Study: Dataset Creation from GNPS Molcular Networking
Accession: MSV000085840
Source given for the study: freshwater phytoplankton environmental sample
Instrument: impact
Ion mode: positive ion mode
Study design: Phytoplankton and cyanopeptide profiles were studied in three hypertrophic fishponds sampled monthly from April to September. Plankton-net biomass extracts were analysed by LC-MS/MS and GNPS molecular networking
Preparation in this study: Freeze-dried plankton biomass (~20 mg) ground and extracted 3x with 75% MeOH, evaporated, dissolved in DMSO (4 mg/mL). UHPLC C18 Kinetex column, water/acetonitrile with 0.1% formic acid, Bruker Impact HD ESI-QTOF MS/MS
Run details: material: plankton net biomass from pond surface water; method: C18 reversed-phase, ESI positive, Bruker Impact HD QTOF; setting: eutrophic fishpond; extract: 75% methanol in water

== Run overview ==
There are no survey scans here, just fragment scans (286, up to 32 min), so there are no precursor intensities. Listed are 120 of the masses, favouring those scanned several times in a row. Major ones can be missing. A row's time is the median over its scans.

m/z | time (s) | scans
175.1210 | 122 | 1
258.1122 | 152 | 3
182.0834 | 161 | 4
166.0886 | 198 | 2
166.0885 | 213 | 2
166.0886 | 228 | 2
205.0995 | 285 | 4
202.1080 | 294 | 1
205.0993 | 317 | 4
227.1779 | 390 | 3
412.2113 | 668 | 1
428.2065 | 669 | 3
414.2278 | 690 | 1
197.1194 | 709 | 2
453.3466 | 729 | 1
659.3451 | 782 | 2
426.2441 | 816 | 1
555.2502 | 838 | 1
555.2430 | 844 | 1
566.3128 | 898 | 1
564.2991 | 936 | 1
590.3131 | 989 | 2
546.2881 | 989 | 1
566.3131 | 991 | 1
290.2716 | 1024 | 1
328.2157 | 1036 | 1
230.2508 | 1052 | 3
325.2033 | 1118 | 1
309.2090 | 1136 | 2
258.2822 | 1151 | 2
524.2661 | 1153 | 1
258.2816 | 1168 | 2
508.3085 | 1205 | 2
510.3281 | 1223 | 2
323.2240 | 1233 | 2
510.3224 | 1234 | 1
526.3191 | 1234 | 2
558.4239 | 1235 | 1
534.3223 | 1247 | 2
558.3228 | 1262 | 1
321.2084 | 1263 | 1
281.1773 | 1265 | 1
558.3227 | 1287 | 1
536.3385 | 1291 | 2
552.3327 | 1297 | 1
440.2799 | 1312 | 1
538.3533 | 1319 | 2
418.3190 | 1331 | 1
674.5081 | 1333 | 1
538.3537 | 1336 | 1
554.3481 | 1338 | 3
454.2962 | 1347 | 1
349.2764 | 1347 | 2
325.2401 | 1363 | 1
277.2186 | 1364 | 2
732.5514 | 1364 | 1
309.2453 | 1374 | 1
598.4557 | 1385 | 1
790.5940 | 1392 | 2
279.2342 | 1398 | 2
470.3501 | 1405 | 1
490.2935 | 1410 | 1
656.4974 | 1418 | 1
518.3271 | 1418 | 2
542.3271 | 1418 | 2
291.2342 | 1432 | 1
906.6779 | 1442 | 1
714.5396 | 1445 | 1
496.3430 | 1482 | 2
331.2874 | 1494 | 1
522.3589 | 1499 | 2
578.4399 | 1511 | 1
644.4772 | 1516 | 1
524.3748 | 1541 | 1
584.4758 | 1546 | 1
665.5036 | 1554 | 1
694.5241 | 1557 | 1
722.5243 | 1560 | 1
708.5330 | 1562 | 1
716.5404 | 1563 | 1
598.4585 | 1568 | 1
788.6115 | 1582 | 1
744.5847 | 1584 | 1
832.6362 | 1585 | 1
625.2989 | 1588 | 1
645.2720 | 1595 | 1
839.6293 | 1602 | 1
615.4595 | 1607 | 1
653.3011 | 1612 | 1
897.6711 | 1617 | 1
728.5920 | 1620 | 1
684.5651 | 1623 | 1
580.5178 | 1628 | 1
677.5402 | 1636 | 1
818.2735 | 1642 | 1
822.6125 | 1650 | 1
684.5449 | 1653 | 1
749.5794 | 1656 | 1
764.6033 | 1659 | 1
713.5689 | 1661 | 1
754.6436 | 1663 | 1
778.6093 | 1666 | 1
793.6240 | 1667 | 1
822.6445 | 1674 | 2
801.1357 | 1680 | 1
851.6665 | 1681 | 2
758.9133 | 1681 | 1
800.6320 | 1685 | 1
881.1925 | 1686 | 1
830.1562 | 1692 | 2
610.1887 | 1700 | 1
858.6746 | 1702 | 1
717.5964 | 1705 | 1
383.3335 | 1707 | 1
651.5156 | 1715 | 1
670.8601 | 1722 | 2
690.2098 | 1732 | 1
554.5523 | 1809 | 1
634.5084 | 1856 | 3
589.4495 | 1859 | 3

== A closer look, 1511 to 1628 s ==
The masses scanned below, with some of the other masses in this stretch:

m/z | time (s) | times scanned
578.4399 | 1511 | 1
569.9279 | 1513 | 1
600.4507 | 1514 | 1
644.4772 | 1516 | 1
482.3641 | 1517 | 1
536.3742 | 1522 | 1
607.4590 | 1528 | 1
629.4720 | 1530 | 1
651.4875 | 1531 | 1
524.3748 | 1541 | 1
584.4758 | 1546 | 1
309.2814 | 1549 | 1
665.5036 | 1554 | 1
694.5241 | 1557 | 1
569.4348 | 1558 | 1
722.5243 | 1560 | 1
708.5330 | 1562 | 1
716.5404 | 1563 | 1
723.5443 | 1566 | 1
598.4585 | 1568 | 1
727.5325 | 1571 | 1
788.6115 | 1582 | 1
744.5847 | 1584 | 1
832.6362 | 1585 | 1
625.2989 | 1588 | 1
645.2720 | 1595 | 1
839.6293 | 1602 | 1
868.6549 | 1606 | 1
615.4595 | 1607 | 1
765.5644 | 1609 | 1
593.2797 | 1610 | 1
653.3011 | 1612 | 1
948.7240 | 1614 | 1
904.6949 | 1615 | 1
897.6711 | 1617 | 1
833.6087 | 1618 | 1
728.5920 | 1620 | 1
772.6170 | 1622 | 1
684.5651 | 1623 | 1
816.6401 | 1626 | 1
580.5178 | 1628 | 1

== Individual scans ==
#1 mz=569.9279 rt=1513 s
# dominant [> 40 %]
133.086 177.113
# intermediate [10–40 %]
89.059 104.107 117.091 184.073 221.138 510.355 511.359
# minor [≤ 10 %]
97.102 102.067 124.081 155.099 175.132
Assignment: Low-mass fragments fit 104.107 C5H14NO+, 97.102 C7H13+, 89.059 C4H9O2+.

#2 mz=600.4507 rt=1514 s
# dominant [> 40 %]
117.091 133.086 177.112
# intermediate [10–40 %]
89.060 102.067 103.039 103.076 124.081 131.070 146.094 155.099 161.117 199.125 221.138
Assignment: Ion formula probably C33H62NO8+.
Fragment ions: 103.039 C4H7O3+; 103.076 C5H11O2+; 117.091 C6H13O2+; 131.070 C6H11O3+; 161.117 C8H17O3+

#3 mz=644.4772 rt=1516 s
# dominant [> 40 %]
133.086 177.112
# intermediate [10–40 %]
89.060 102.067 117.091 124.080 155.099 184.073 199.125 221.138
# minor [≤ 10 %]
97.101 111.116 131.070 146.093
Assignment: Ion formula probably C35H66NO9+.
Fragment ions: 97.101 C7H13+; 111.116 C8H15+; 117.091 C6H13O2+; 131.070 C6H11O3+

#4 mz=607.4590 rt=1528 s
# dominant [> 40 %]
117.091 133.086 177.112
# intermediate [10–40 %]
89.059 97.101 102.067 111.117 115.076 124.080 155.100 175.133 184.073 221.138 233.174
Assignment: Low-mass fragments fit 111.117 C8H15+, 97.101 C7H13+, 89.059 C4H9O2+.

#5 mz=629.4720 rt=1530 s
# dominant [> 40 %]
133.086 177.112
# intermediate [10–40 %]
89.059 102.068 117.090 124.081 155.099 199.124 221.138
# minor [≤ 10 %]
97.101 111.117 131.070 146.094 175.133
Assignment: Low-mass fragments fit 111.117 C8H15+, 97.101 C7H13+, 89.059 C4H9O2+.

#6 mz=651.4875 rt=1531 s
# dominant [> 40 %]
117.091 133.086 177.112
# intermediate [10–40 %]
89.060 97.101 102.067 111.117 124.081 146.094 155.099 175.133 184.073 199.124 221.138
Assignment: Low-mass fragments fit 111.117 C8H15+, 97.101 C7H13+, 89.060 C4H9O2+.

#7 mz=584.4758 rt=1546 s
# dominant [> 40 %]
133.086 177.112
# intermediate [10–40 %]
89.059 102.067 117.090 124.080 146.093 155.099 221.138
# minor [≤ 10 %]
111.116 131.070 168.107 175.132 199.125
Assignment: [M+NH4]+ of C30H62O9; a weak lead is CCCCCCCCCCCCCCOCCOCCOCCOCCOCCOCCOCCOCCO or something close to it.
Fragment ions: 89.059 C4H9O2+; 111.116 C8H15+; 117.090 C6H13O2+; 131.070 C6H11O3+; 175.132 C9H19O3+; 177.112 C8H17O4+; 221.138 C10H21O5+

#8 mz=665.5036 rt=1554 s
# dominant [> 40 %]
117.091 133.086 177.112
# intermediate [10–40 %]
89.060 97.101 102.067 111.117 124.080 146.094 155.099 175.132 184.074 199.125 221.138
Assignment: Low-mass fragments fit 111.117 C8H15+, 97.101 C7H13+, 89.060 C4H9O2+.

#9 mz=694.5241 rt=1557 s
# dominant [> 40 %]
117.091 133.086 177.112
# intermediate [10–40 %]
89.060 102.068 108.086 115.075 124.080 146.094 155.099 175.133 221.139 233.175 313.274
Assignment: Low-mass fragments fit 89.060 C4H9O2+.

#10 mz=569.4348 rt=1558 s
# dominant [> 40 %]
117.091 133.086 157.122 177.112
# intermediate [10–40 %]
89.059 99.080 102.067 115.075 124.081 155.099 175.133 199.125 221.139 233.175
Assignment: Low-mass fragments fit 89.059 C4H9O2+.

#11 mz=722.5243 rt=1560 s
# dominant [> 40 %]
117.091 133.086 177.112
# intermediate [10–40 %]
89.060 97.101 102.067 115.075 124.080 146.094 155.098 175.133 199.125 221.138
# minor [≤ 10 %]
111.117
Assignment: Low-mass fragments fit 111.117 C8H15+, 97.101 C7H13+, 89.060 C4H9O2+.

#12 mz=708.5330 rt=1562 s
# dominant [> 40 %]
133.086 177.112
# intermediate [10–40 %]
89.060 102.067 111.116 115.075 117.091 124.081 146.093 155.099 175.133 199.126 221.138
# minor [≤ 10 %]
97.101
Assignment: Low-mass fragments fit 111.116 C8H15+, 97.101 C7H13+, 89.060 C4H9O2+.

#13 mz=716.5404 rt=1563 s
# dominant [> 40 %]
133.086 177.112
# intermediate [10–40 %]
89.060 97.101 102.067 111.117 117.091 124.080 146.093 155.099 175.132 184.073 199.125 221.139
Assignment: Low-mass fragments fit 111.117 C8H15+, 97.101 C7H13+, 89.060 C4H9O2+.

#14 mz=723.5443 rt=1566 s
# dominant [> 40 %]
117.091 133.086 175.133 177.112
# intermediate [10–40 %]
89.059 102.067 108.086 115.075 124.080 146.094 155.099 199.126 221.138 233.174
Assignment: Low-mass fragments fit 89.059 C4H9O2+.

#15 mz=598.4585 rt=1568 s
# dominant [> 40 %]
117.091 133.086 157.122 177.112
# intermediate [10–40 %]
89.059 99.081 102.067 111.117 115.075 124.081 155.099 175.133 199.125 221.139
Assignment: Low-mass fragments fit 111.117 C8H15+, 99.081 C6H11O+, 89.059 C4H9O2+.

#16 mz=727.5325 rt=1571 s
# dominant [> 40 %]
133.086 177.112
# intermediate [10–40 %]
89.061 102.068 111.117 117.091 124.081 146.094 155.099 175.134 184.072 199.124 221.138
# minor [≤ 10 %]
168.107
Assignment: Low-mass fragments fit 111.117 C8H15+, 89.061 C4H9O2+.

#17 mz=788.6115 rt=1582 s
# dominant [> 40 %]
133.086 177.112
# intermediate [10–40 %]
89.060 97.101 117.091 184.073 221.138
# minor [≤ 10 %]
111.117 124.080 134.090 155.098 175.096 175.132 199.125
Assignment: Low-mass fragments fit 111.117 C8H15+, 97.101 C7H13+, 89.060 C4H9O2+.

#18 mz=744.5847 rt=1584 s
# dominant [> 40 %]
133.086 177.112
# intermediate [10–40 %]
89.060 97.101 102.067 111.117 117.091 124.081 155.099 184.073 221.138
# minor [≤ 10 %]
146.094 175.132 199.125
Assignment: [M+NH4]+ of C38H78O12; a weak lead is CCCCCCCCCCCCCCCCOCCOCCOCCOCCOCCOCCOCCOCCOCCOCCOCCO or something close to it.
Fragment ions: 89.060 C4H9O2+; 97.101 C7H13+; 111.117 C8H15+; 117.091 C6H13O2+; 175.132 C9H19O3+; 177.112 C8H17O4+; 221.138 C10H21O5+

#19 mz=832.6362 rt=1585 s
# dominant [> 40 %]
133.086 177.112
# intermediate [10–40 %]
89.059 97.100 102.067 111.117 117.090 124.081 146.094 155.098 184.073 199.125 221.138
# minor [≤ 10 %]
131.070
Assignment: Low-mass fragments fit 111.117 C8H15+, 97.100 C7H13+, 89.059 C4H9O2+.

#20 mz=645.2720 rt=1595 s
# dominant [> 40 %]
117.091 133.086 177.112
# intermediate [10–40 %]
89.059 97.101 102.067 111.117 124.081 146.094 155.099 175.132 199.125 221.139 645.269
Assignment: Low-mass fragments fit 111.117 C8H15+, 97.101 C7H13+, 89.059 C4H9O2+.

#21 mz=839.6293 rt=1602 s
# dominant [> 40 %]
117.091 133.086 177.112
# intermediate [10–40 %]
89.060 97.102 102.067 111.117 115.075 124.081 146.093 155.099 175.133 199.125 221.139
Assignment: Ion formula probably C48H87O11+.
Fragment ions: 97.102 C7H13+; 111.117 C8H15+; 115.075 C6H11O2+; 117.091 C6H13O2+; 175.133 C9H19O3+

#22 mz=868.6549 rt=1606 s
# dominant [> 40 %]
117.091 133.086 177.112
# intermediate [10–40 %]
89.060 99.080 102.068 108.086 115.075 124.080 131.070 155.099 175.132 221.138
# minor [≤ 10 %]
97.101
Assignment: Low-mass fragments fit 97.101 C7H13+, 89.060 C4H9O2+.

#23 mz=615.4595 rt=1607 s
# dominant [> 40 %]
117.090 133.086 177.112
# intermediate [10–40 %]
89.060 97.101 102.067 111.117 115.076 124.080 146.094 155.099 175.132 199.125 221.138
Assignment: Low-mass fragments fit 115.076 C6H11O2+, 111.117 C8H15+, 97.101 C7H13+, 89.060 C4H9O2+.

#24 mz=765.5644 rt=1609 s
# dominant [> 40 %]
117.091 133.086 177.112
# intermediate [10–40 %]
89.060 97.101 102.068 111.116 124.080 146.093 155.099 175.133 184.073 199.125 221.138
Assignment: Low-mass fragments fit 111.116 C8H15+, 97.101 C7H13+, 89.060 C4H9O2+.

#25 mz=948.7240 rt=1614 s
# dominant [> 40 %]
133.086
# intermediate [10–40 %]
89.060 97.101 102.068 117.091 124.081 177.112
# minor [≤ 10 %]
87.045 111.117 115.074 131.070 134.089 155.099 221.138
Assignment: [M+NH4]+ of C48H98O16; a weak lead is CCCCCCCCCCCCCCCCCCOCCOCCOCCOCCOCCOCCOCCOCCOCCOCCOCCOCCOCCOCCOCCO or something close to it. Class: Organooxygen compounds.
Fragment ions: 87.045 C4H7O2+; 89.060 C4H9O2+; 97.101 C7H13+; 111.117 C8H15+; 115.074 C6H11O2+; 117.091 C6H13O2+; 131.070 C6H11O3+; 177.112 C8H17O4+; 221.138 C10H21O5+

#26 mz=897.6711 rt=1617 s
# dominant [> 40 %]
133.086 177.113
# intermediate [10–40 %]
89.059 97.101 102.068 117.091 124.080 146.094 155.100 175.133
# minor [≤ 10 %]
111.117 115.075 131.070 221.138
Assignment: Low-mass fragments fit 111.117 C8H15+, 97.101 C7H13+, 89.059 C4H9O2+.

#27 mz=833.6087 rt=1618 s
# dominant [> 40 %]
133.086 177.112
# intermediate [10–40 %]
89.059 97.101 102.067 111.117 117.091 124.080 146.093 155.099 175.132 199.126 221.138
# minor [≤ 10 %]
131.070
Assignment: Low-mass fragments fit 111.117 C8H15+, 97.101 C7H13+, 89.059 C4H9O2+.

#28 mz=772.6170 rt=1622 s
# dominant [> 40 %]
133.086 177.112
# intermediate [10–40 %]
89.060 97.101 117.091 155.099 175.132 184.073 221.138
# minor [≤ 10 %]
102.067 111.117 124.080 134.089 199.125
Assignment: Low-mass fragments fit 111.117 C8H15+, 97.101 C7H13+, 89.060 C4H9O2+.

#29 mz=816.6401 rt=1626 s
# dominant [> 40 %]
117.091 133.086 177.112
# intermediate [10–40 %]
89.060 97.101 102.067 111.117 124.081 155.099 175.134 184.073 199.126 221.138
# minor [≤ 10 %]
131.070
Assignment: Ion C42H90NO13+, likely [M+NH4]+ of C42H86O13; structure open.
Ranked candidates for C42H86O13 [M+NH4]+: CCCCCCCCCCCCCCCCCCOCCOCCOCCOCCOCCOCCOCCOCCOCCOCCOCCOCCO: 49%; other: 51%
Fragment ions: 89.060 C4H9O2+; 97.101 C7H13+; 111.117 C8H15+; 117.091 C6H13O2+; 131.070 C6H11O3+; 175.134 C9H19O3+; 177.112 C8H17O4+; 221.138 C10H21O5+

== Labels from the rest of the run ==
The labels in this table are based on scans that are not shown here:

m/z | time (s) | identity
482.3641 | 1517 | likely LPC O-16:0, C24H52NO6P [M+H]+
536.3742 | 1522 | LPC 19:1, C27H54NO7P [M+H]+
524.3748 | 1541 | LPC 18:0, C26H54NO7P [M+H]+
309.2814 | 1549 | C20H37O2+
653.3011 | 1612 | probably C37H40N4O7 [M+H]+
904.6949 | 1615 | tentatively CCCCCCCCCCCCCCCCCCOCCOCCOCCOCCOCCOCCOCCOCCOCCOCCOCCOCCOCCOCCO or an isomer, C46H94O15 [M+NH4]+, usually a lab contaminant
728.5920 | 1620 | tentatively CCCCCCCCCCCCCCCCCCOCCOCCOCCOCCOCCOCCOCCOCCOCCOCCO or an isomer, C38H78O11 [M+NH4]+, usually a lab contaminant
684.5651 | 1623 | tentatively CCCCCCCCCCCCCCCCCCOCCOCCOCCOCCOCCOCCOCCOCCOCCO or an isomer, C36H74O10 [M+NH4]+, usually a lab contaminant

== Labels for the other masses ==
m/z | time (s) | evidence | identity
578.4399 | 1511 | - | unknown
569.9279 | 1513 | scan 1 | unknown
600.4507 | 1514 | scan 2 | tentatively C33H62NO8+
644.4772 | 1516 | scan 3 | tentatively C35H66NO9+
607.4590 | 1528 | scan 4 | unknown
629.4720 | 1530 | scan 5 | unknown
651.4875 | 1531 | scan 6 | unknown
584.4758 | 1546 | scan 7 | tentatively CCCCCCCCCCCCCCOCCOCCOCCOCCOCCOCCOCCOCCO or an isomer, C30H62O9 [M+NH4]+, usually a lab contaminant
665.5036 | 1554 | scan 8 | unknown
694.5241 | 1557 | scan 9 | unknown
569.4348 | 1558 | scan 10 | unknown
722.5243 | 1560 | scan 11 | unknown
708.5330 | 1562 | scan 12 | unknown
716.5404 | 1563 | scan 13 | unknown
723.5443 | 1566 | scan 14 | unknown
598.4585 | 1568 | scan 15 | unknown
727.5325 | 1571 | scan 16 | unknown
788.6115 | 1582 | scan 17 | unknown
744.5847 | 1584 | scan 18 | tentatively CCCCCCCCCCCCCCCCOCCOCCOCCOCCOCCOCCOCCOCCOCCOCCOCCO or an isomer, C38H78O12 [M+NH4]+, usually a lab contaminant
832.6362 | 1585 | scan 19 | unknown
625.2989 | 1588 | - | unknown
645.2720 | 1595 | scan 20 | unknown
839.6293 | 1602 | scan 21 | tentatively C48H87O11+
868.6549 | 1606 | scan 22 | unknown
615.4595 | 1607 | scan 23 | unknown
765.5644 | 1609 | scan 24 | unknown
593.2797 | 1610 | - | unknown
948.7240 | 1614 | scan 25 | tentatively CCCCCCCCCCCCCCCCCCOCCOCCOCCOCCOCCOCCOCCOCCOCCOCCOCCOCCOCCOCCOCCO or an isomer, C48H98O16 [M+NH4]+, usually a lab contaminant
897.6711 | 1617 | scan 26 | unknown
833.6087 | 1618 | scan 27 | unknown
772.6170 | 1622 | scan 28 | unknown
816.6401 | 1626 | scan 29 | probably C42H86O13 [M+NH4]+
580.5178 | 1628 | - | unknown